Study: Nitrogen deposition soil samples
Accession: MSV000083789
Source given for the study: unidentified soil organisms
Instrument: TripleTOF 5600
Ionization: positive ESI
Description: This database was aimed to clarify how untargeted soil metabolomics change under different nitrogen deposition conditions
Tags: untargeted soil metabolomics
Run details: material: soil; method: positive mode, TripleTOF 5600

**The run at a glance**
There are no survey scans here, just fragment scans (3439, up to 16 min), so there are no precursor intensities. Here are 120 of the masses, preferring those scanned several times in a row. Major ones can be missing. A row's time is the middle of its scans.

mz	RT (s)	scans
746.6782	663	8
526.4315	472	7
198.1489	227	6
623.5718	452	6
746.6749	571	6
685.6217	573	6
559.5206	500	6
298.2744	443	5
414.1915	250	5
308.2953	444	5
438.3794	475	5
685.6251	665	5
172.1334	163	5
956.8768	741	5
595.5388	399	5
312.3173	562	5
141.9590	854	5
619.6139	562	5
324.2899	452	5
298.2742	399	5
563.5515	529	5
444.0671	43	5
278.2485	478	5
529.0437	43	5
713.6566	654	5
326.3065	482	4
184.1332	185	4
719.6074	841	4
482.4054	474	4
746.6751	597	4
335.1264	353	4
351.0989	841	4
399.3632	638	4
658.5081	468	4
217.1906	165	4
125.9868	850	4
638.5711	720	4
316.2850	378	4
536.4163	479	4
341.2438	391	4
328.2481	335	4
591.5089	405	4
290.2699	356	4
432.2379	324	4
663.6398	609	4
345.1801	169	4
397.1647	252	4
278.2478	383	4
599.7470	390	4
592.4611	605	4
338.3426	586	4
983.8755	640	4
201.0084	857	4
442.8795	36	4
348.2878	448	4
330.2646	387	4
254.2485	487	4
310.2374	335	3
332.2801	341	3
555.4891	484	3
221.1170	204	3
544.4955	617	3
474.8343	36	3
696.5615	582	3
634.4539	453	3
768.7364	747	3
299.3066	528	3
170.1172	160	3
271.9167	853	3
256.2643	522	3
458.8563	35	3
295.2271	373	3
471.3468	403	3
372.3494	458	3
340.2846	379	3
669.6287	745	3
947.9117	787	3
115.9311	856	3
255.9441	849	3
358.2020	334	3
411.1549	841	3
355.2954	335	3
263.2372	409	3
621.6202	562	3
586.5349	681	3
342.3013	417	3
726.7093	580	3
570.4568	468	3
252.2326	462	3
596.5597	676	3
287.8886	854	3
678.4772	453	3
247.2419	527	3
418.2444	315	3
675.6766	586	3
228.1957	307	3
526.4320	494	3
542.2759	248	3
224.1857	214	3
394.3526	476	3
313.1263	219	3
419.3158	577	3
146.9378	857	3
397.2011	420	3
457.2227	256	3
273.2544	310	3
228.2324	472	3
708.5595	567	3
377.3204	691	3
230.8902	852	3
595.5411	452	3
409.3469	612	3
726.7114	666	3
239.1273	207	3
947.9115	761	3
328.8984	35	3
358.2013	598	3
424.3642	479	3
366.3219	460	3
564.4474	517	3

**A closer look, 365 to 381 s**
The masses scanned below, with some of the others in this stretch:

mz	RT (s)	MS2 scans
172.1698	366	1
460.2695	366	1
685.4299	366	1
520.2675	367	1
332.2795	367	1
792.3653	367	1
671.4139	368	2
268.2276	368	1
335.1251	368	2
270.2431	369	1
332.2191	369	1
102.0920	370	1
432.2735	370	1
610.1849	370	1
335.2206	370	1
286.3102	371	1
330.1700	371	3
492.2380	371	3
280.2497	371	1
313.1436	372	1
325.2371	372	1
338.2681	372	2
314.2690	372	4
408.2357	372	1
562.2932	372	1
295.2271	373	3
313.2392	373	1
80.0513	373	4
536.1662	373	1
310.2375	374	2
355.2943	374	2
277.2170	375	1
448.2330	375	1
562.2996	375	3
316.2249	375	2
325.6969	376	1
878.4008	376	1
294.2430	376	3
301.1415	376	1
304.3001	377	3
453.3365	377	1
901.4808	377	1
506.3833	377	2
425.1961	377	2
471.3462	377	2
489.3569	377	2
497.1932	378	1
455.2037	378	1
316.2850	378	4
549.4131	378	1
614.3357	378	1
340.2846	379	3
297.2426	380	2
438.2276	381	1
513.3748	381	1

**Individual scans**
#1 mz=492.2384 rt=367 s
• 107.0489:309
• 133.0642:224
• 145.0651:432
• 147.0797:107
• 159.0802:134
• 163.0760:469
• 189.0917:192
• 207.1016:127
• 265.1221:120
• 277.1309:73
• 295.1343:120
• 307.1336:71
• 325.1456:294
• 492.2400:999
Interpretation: C29H34NO6+; most likely C29H30O6 as [M+NH4]+. No structure assigned. Estimated probability 0.97.
Structure candidates for C29H30O6 [M+NH4]+, most likely first: CC(c1ccc(OCC2CO2)cc1)(c1ccc(OCC2CO2)cc1)c1ccc(OCC2CO2)cc1: 0.12 | c1cc(OCC2CO2)ccc1Cc1ccc(OCC2CO2)c(Cc2ccc(OCC3CO3)cc2)c1: 0.05 | none of these: 0.83
Peak formulas, by exact mass: m/z 107.0489 C7H7O+ | m/z 133.0642 C9H9O+ | m/z 145.0651 C10H9O+ | m/z 147.0797 C10H11O+ | m/z 159.0802 C11H11O+ | m/z 163.0760 C10H11O2+ | m/z 189.0917 C12H13O2+ | m/z 207.1016 C12H15O3+ | m/z 265.1221 C18H17O2+ | m/z 295.1343 C19H19O3+ | m/z 307.1336 C20H19O3+ | m/z 325.1456 C20H21O4+ | m/z 492.2400 precursor

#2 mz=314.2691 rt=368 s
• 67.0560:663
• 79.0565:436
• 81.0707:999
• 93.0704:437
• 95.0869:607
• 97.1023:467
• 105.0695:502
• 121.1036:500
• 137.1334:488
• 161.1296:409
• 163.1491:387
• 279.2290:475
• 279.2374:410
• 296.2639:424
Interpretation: A weak lead: FA 18:2;O, C18H32O3, [M+NH4]+. Estimated probability 0.60.
Peak formulas, by exact mass: m/z 67.0560 C5H7+ | m/z 81.0707 C6H9+ | m/z 93.0704 C7H9+ | m/z 95.0869 C7H11+ | m/z 97.1023 C7H13+ | m/z 105.0695 C8H9+ | m/z 137.1334 C10H17+ | m/z 163.1491 C12H19+

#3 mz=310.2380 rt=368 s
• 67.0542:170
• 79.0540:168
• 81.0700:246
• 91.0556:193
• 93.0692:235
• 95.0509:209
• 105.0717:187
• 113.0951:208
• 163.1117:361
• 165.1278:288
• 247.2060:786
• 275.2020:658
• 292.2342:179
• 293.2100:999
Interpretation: Ion formula C18H32NO3+; adduct and structure open. Estimated probability 0.99.
Peak formulas, by exact mass: m/z 67.0542 C5H7+ | m/z 79.0540 C6H7+ | m/z 81.0700 C6H9+ | m/z 91.0556 C7H7+ | m/z 93.0692 C7H9+ | m/z 95.0509 C6H7O+ | m/z 105.0717 C8H9+ | m/z 113.0951 C7H13O+ | m/z 163.1117 C11H15O+ | m/z 165.1278 C11H17O+ | m/z 247.2060 C17H27O+ loss of CH5NO2 | m/z 275.2020 C18H27O2+ loss of H2O + NH3 | m/z 293.2100 C18H29O3+ loss of NH3

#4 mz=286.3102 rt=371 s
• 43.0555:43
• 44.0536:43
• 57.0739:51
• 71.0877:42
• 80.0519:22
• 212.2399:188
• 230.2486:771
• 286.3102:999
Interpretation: C18H40NO+; most likely C18H39NO as [M+H]+. No structure assigned. Estimated probability 0.93.
Peak formulas, by exact mass: m/z 43.0555 C3H7+ | m/z 212.2399 C14H30N+ loss of C4H10O | m/z 230.2486 C14H32NO+ loss of C4H8 | m/z 286.3102 precursor

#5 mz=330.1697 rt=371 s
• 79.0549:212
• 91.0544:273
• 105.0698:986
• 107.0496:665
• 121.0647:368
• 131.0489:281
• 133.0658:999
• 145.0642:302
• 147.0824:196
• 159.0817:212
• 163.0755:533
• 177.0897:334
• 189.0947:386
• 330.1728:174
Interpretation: [M+NH4]+ of C19H20O4; a weak lead is c1cc(OCC2CO2)ccc1Cc1ccc(OCC2CO2)cc1 or something close to it. Estimated probability 0.55. Likely class: Benzene and substituted derivatives.
Structure candidates for C19H20O4 [M+NH4]+, most likely first: c1cc(OCC2CO2)ccc1Cc1ccc(OCC2CO2)cc1: 0.29 | c1ccc(OCC2CO2)c(Cc2ccccc2OCC2CO2)c1: 0.12 | c1ccc(OCC2CO2)c(Cc2ccc(OCC3CO3)cc2)c1: 0.07 | none of these: 0.52
Peak formulas, by exact mass: m/z 79.0549 C6H7+ | m/z 91.0544 C7H7+ | m/z 105.0698 C8H9+ | m/z 107.0496 C7H7O+ | m/z 121.0647 C8H9O+ | m/z 131.0489 C9H7O+ | m/z 133.0658 C9H9O+ | m/z 145.0642 C10H9O+ | m/z 159.0817 C11H11O+ | m/z 163.0755 C10H11O2+ | m/z 330.1728 precursor

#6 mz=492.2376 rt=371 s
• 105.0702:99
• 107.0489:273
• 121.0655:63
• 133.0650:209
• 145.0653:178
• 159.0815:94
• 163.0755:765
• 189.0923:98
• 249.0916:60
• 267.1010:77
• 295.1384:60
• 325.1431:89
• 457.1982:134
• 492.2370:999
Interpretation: C29H34NO6+; most likely C29H30O6 as [M+NH4]+. No structure assigned. Estimated probability 0.94.
Structure candidates for C29H30O6 [M+NH4]+, most likely first: c1ccc(OCC2CO2)c(Cc2cccc(Cc3ccccc3OCC3CO3)c2OCC2CO2)c1: 0.09 | CC(c1ccc(OCC2CO2)cc1)(c1ccc(OCC2CO2)cc1)c1ccc(OCC2CO2)cc1: 0.06 | c1cc(OCC2CO2)ccc1Cc1ccc(Cc2ccc(OCC3CO3)cc2)c(OCC2CO2)c1: 0.04 | none of these: 0.81
Peak formulas, by exact mass: m/z 105.0702 C8H9+ | m/z 107.0489 C7H7O+ | m/z 121.0655 C8H9O+ | m/z 133.0650 C9H9O+ | m/z 145.0653 C10H9O+ | m/z 159.0815 C11H11O+ | m/z 163.0755 C10H11O2+ | m/z 189.0923 C12H13O2+ | m/z 249.0916 C17H13O2+ | m/z 267.1010 C17H15O3+ | m/z 325.1431 C20H21O4+ | m/z 457.1982 C29H29O5+ loss of H2O + NH3 | m/z 492.2370 precursor

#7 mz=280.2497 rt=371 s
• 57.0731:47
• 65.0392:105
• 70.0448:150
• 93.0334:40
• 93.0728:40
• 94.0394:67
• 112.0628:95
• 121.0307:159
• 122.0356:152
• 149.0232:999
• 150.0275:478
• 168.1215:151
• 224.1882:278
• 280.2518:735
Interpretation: Tentative composition C15H30N5+. Some main peaks are unassigned, so the spectrum may be mixed.

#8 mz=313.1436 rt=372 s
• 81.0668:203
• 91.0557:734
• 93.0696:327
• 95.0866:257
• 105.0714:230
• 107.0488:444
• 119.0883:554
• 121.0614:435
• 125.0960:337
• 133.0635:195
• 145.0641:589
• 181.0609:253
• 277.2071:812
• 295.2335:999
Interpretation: Tentative composition C19H21O4+.

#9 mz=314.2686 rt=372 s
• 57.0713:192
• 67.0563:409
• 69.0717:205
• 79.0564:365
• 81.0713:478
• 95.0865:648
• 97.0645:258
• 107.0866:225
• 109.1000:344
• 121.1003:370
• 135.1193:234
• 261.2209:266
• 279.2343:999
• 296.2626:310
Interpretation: Ion formula C18H36NO3+; adduct and structure open. Estimated probability 1.00.
Peak formulas, by exact mass: m/z 57.0713 C4H9+ | m/z 81.0713 C6H9+ | m/z 95.0865 C7H11+ | m/z 97.0645 C6H9O+ | m/z 107.0866 C8H11+ | m/z 109.1000 C8H13+ | m/z 121.1003 C9H13+ | m/z 261.2209 C18H29O+ loss of 2 H2O + NH3 | m/z 279.2343 C18H31O2+ loss of H2O + NH3

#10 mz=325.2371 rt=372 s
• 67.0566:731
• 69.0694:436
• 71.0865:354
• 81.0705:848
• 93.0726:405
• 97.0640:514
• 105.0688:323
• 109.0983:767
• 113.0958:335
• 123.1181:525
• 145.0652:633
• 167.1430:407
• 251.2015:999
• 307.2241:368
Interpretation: Low-mass fragments fit 123.1181 C9H15+, 81.0705 C6H9+, 71.0865 C5H11+, 69.0694 C5H9+.

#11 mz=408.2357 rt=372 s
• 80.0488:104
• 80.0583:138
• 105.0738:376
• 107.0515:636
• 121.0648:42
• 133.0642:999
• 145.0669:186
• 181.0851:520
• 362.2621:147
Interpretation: Tentative composition C22H34NO6+. Another ion of the same compound would help confirm this. Estimated probability 0.53.
Peak formulas, by exact mass: m/z 80.0488 C5H6N+ | m/z 121.0648 C8H9O+ | m/z 133.0642 C9H9O+ | m/z 181.0851 C10H13O3+

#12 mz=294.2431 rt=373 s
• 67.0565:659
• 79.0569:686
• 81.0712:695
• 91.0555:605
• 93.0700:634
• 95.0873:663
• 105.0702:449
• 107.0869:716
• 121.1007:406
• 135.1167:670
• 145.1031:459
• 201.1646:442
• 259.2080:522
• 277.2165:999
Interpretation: Ion formula C18H32NO2+; adduct and structure open. Estimated probability 0.98.
Peak formulas, by exact mass: m/z 81.0712 C6H9+ | m/z 91.0555 C7H7+ | m/z 93.0700 C7H9+ | m/z 105.0702 C8H9+ | m/z 107.0869 C8H11+ | m/z 121.1007 C9H13+ | m/z 135.1167 C10H15+ | m/z 145.1031 C11H13+ | m/z 201.1646 C15H21+ | m/z 259.2080 C18H27O+ loss of H2O + NH3 | m/z 277.2165 C18H29O2+ loss of NH3

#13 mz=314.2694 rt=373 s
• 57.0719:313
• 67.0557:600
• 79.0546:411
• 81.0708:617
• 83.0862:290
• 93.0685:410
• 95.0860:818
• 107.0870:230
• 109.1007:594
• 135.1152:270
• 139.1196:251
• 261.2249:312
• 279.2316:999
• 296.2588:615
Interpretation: Ion formula C18H36NO3+; adduct and structure open. Estimated probability 1.00.
Peak formulas, by exact mass: m/z 67.0557 C5H7+ | m/z 79.0546 C6H7+ | m/z 81.0708 C6H9+ | m/z 83.0862 C6H11+ | m/z 95.0860 C7H11+ | m/z 107.0870 C8H11+ | m/z 109.1007 C8H13+ | m/z 279.2316 C18H31O2+ loss of H2O + NH3 | m/z 296.2588 C18H34NO2+ loss of H2O

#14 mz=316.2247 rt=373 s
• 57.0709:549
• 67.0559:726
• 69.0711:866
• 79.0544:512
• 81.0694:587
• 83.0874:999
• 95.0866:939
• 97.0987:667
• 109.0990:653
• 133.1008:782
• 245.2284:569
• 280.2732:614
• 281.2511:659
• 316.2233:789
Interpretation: Ion formula C18H31NNaO2+; adduct and structure open. Another ion of the same compound would help confirm this. Estimated probability 0.95.
Peak formulas, by exact mass: m/z 57.0709 C4H9+ | m/z 67.0559 C5H7+ | m/z 69.0711 C5H9+ | m/z 79.0544 C6H7+ | m/z 81.0694 C6H9+ | m/z 95.0866 C7H11+ | m/z 133.1008 C10H13+ | m/z 245.2284 C18H29+ loss of H2NNaO2 | m/z 316.2233 precursor

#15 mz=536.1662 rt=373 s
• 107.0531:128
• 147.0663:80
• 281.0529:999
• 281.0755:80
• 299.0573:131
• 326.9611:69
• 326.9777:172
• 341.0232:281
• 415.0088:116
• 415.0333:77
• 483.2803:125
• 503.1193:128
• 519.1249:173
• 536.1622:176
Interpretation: Likely siloxane background ion. A better scan would help confirm this. Estimated probability 0.93.

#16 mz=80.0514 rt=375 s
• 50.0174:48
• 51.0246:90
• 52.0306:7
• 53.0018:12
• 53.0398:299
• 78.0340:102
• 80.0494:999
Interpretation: Ion formula C5H6N+; adduct and structure open. Estimated probability 0.91. Likely class: Pyridines and derivatives.
Peak formulas, by exact mass: m/z 51.0246 C4H3+ loss of CH3N | m/z 53.0398 C4H5+ loss of HCN | m/z 80.0494 precursor

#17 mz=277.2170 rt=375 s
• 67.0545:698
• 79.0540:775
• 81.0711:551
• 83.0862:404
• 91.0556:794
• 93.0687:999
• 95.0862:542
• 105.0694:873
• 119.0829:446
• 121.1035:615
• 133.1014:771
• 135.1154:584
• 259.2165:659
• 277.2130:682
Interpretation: Ion formula C18H29O2+; adduct and structure open. Estimated probability 0.99.
Peak formulas, by exact mass: m/z 67.0545 C5H7+ | m/z 79.0540 C6H7+ | m/z 81.0711 C6H9+ | m/z 83.0862 C6H11+ | m/z 91.0556 C7H7+ | m/z 93.0687 C7H9+ | m/z 95.0862 C7H11+ | m/z 105.0694 C8H9+ | m/z 133.1014 C10H13+

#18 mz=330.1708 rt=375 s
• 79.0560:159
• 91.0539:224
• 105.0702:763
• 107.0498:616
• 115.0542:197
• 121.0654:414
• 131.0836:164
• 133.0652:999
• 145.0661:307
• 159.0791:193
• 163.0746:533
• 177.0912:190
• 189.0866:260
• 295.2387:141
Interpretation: Level 3: C19H20O4 | [M+NH4]+ | 2,2`-{Methylenebis[(4,1-phenylene)oxymethylene]}bis(oxirane) or isomer | c1cc(OCC2CO2)ccc1Cc1ccc(OCC2CO2)cc1.
Peak formulas, by exact mass: m/z 79.0560 C6H7+ | m/z 91.0539 C7H7+ | m/z 107.0498 C7H7O+ | m/z 115.0542 C9H7+ | m/z 121.0654 C8H9O+ | m/z 133.0652 C9H9O+ | m/z 145.0661 C10H9O+ | m/z 163.0746 C10H11O2+

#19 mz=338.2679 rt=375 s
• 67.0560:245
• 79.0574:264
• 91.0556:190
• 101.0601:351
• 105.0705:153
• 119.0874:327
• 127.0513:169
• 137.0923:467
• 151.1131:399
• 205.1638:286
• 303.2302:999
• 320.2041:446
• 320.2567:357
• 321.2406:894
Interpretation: Mass differences fit NH3 to 321.2406, H2O to 320.2567, H2O + NH3 to 303.2302. Low-mass fragments fit 151.1131 C10H15O+, 105.0705 C8H9+.

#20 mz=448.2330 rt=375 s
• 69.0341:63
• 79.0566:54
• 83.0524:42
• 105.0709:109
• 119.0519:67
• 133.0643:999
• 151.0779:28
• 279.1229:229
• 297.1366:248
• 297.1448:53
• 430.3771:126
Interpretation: Ion formula C24H34NO7+; adduct and structure open. Estimated probability 0.96.
Peak formulas, by exact mass: m/z 69.0341 C4H5O+ | m/z 105.0709 C8H9+ | m/z 133.0643 C9H9O+ | m/z 279.1229 C15H19O5+

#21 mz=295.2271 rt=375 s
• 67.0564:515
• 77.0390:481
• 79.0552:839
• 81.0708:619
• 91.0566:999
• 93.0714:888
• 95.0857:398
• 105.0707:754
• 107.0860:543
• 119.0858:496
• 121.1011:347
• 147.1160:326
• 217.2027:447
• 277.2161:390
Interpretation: Ion formula C18H31O3+; adduct and structure open. Estimated probability 1.00.
Peak formulas, by exact mass: m/z 77.0390 C6H5+ | m/z 79.0552 C6H7+ | m/z 81.0708 C6H9+ | m/z 93.0714 C7H9+ | m/z 95.0857 C7H11+ | m/z 105.0707 C8H9+ | m/z 107.0860 C8H11+ | m/z 119.0858 C9H11+ | m/z 121.1011 C9H13+ | m/z 147.1160 C11H15+ | m/z 277.2161 C18H29O2+ loss of H2O

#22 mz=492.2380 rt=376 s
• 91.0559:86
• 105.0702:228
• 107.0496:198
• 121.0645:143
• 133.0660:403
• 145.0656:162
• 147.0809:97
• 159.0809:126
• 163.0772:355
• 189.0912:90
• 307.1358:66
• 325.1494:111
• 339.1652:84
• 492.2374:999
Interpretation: Ion formula C29H34NO6+; adduct and structure open. Estimated probability 0.99.
Peak formulas, by exact mass: m/z 91.0559 C7H7+ | m/z 105.0702 C8H9+ | m/z 107.0496 C7H7O+ | m/z 121.0645 C8H9O+ | m/z 133.0660 C9H9O+ | m/z 145.0656 C10H9O+ | m/z 147.0809 C10H11O+ | m/z 159.0809 C11H11O+ | m/z 163.0772 C10H11O2+ | m/z 189.0912 C12H13O2+ | m/z 307.1358 C20H19O3+ | m/z 492.2374 precursor

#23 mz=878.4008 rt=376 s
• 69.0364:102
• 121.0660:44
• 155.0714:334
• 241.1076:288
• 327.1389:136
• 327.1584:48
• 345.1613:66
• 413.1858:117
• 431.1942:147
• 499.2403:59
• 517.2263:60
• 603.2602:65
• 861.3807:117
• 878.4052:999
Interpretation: Tentative composition C40H64NO20+. A better scan would help confirm this. Estimated probability 0.78.
Peak formulas, by exact mass: m/z 121.0660 C8H9O+ | m/z 155.0714 C8H11O3+ | m/z 241.1076 C12H17O5+ | m/z 327.1389 C23H19O2+ | m/z 327.1584 C20H23O4+ | m/z 431.1942 C20H31O10+ | m/z 499.2403 C21H39O13+ | m/z 517.2263 C24H37O12+ | m/z 861.3807 C40H61O20+ loss of NH3 | m/z 878.4052 precursor

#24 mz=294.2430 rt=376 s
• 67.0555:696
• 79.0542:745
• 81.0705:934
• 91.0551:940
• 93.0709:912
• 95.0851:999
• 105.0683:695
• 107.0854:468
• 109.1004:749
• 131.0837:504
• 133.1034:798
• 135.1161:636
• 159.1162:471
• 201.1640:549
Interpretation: Level 3: related to the [M+NH4]+ ion of Androsterone, CC12CCC3C(CCC4CC(O)CCC43C)C1CCC2=O, with -CH2 (-14.0157 Da). (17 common, 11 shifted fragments) So [M+NH4]+ of C18H28O2. The formula is firmer than the structure.
Peak formulas, by exact mass: m/z 67.0555 C5H7+ | m/z 79.0542 C6H7+ | m/z 81.0705 C6H9+ | m/z 91.0551 C7H7+ | m/z 93.0709 C7H9+ | m/z 95.0851 C7H11+ | m/z 107.0854 C8H11+ | m/z 109.1004 C8H13+ | m/z 135.1161 C10H15+ | m/z 159.1162 C12H15+ | m/z 201.1640 C15H21+

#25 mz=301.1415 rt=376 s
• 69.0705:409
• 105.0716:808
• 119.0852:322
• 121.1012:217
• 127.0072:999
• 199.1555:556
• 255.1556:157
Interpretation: Tentative composition C16H22NaO4+. A better scan would help confirm this. Estimated probability 0.88.
Structure candidates for C16H22O4 [M+Na]+, most likely first: O=C(O)CC(=O)OC1(C2CC3C=CC2CC3)CCCC1: 0.12 | CC1C2C=CC(C2)C1C1(OC(=O)CC(=O)O)CCCC1: 0.04 | CC1(OC(=O)CC(=O)O)CC2CC1C1C3CCC(C3)C21: 0.03 | none of these: 0.81
Peak formulas, by exact mass: m/z 69.0705 C5H9+ | m/z 105.0716 C8H9+ | m/z 119.0852 C9H11+ | m/z 121.1012 C9H13+

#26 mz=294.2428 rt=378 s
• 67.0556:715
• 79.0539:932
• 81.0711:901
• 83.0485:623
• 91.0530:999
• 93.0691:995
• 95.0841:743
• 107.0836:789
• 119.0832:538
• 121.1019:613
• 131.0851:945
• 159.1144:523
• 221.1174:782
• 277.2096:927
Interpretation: Ion formula C18H32NO2+; adduct and structure open. Estimated probability 0.99.
Peak formulas, by exact mass: m/z 67.0556 C5H7+ | m/z 79.0539 C6H7+ | m/z 81.0711 C6H9+ | m/z 83.0485 C5H7O+ | m/z 91.0530 C7H7+ | m/z 93.0691 C7H9+ | m/z 121.1019 C9H13+ | m/z 131.0851 C10H11+

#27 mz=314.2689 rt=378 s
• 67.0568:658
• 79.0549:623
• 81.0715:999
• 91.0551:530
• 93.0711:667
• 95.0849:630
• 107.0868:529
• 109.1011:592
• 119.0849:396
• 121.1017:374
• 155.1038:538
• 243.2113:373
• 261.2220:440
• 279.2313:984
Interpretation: Ion formula C18H36NO3+; adduct and structure open. Estimated probability 1.00.
Peak formulas, by exact mass: m/z 79.0549 C6H7+ | m/z 81.0715 C6H9+ | m/z 91.0551 C7H7+ | m/z 93.0711 C7H9+ | m/z 95.0849 C7H11+ | m/z 107.0868 C8H11+ | m/z 109.1011 C8H13+ | m/z 119.0849 C9H11+ | m/z 121.1017 C9H13+ | m/z 243.2113 C18H27+ | m/z 261.2220 C18H29O+ loss of 2 H2O + NH3 | m/z 279.2313 C18H31O2+ loss of H2O + NH3

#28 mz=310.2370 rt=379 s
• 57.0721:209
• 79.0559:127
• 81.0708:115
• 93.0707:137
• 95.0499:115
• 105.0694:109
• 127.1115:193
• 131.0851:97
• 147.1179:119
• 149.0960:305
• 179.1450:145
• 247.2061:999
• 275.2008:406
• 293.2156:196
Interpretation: Ion formula C18H32NO3+; adduct and structure open. Estimated probability 1.00.
Peak formulas, by exact mass: m/z 79.0559 C6H7+ | m/z 81.0708 C6H9+ | m/z 93.0707 C7H9+ | m/z 95.0499 C6H7O+ | m/z 105.0694 C8H9+ | m/z 127.1115 C8H15O+ | m/z 131.0851 C10H11+ | m/z 147.1179 C11H15+ | m/z 149.0960 C10H13O+ | m/z 179.1450 C12H19O+ | m/z 247.2061 C17H27O+ loss of CH5NO2 | m/z 275.2008 C18H27O2+ loss of H2O + NH3

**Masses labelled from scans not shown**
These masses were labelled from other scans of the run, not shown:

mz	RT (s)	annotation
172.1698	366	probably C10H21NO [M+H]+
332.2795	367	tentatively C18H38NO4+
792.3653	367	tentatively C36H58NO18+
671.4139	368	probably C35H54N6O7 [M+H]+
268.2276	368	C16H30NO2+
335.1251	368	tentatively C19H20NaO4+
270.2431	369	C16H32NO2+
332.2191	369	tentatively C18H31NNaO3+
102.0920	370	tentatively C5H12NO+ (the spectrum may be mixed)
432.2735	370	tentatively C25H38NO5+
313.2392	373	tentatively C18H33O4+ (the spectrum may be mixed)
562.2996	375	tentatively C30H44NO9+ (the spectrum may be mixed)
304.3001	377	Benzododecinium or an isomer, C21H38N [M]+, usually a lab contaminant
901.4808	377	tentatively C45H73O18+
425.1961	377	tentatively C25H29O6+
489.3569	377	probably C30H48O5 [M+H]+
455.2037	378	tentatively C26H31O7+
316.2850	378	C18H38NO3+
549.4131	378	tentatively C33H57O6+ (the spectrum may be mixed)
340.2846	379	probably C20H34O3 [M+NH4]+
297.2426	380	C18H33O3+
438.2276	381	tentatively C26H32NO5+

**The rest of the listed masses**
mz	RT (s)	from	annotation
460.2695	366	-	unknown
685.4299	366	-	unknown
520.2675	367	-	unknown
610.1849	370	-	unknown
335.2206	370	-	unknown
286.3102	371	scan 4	probably C18H39NO [M+H]+
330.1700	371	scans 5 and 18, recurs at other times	tentatively c1cc(OCC2CO2)ccc1Cc1ccc(OCC2CO2)cc1 or an isomer, C19H20O4 [M+NH4]+, usually a lab contaminant (perhaps background, or a peak's tail)
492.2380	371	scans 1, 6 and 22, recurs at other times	probably C29H30O6 [M+NH4]+ (perhaps background, or a peak's tail)
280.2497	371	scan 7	tentatively C15H30N5+ (the spectrum may be mixed)
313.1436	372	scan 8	tentatively C19H21O4+
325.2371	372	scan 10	unknown
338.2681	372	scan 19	unknown
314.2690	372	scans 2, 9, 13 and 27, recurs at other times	tentatively FA 18:2;O, C18H32O3 [M+NH4]+ (perhaps background, or a peak's tail)
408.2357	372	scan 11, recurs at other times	tentatively C22H34NO6+ (perhaps background, or a peak's tail)
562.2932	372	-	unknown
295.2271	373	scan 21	C18H31O3+
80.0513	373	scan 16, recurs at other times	C5H6N+ (perhaps background, or a peak's tail)
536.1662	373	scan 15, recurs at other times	probably a siloxane background ion (perhaps background, or a peak's tail)
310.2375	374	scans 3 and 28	C18H32NO3+
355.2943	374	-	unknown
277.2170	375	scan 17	C18H29O2+
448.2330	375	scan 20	C24H34NO7+
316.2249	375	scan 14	probably C18H31NNaO2+
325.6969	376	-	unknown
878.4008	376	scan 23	tentatively C40H64NO20+
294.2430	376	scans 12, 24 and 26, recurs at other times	probably C18H28O2 [M+NH4]+ (perhaps background, or a peak's tail)
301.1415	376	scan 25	tentatively C16H22NaO4+
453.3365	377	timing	probably [M+H-2H2O]+ of the molecule that gives 489.3569 (C30H48O5)
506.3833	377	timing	probably [M+NH4]+ of the molecule that gives 489.3569 (C30H48O5)
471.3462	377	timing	probably [M+H-H2O]+ of the molecule that gives 489.3569 (C30H48O5)
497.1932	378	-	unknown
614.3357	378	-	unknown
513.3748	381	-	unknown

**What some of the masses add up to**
- At 377 s, 4 masses probably come from one molecule, C30H48O5: 489.3569 [M+H]+, 506.3833 [M+NH4]+, 471.3462 [M+H-H2O]+ and 453.3365 [M+H-2H2O]+.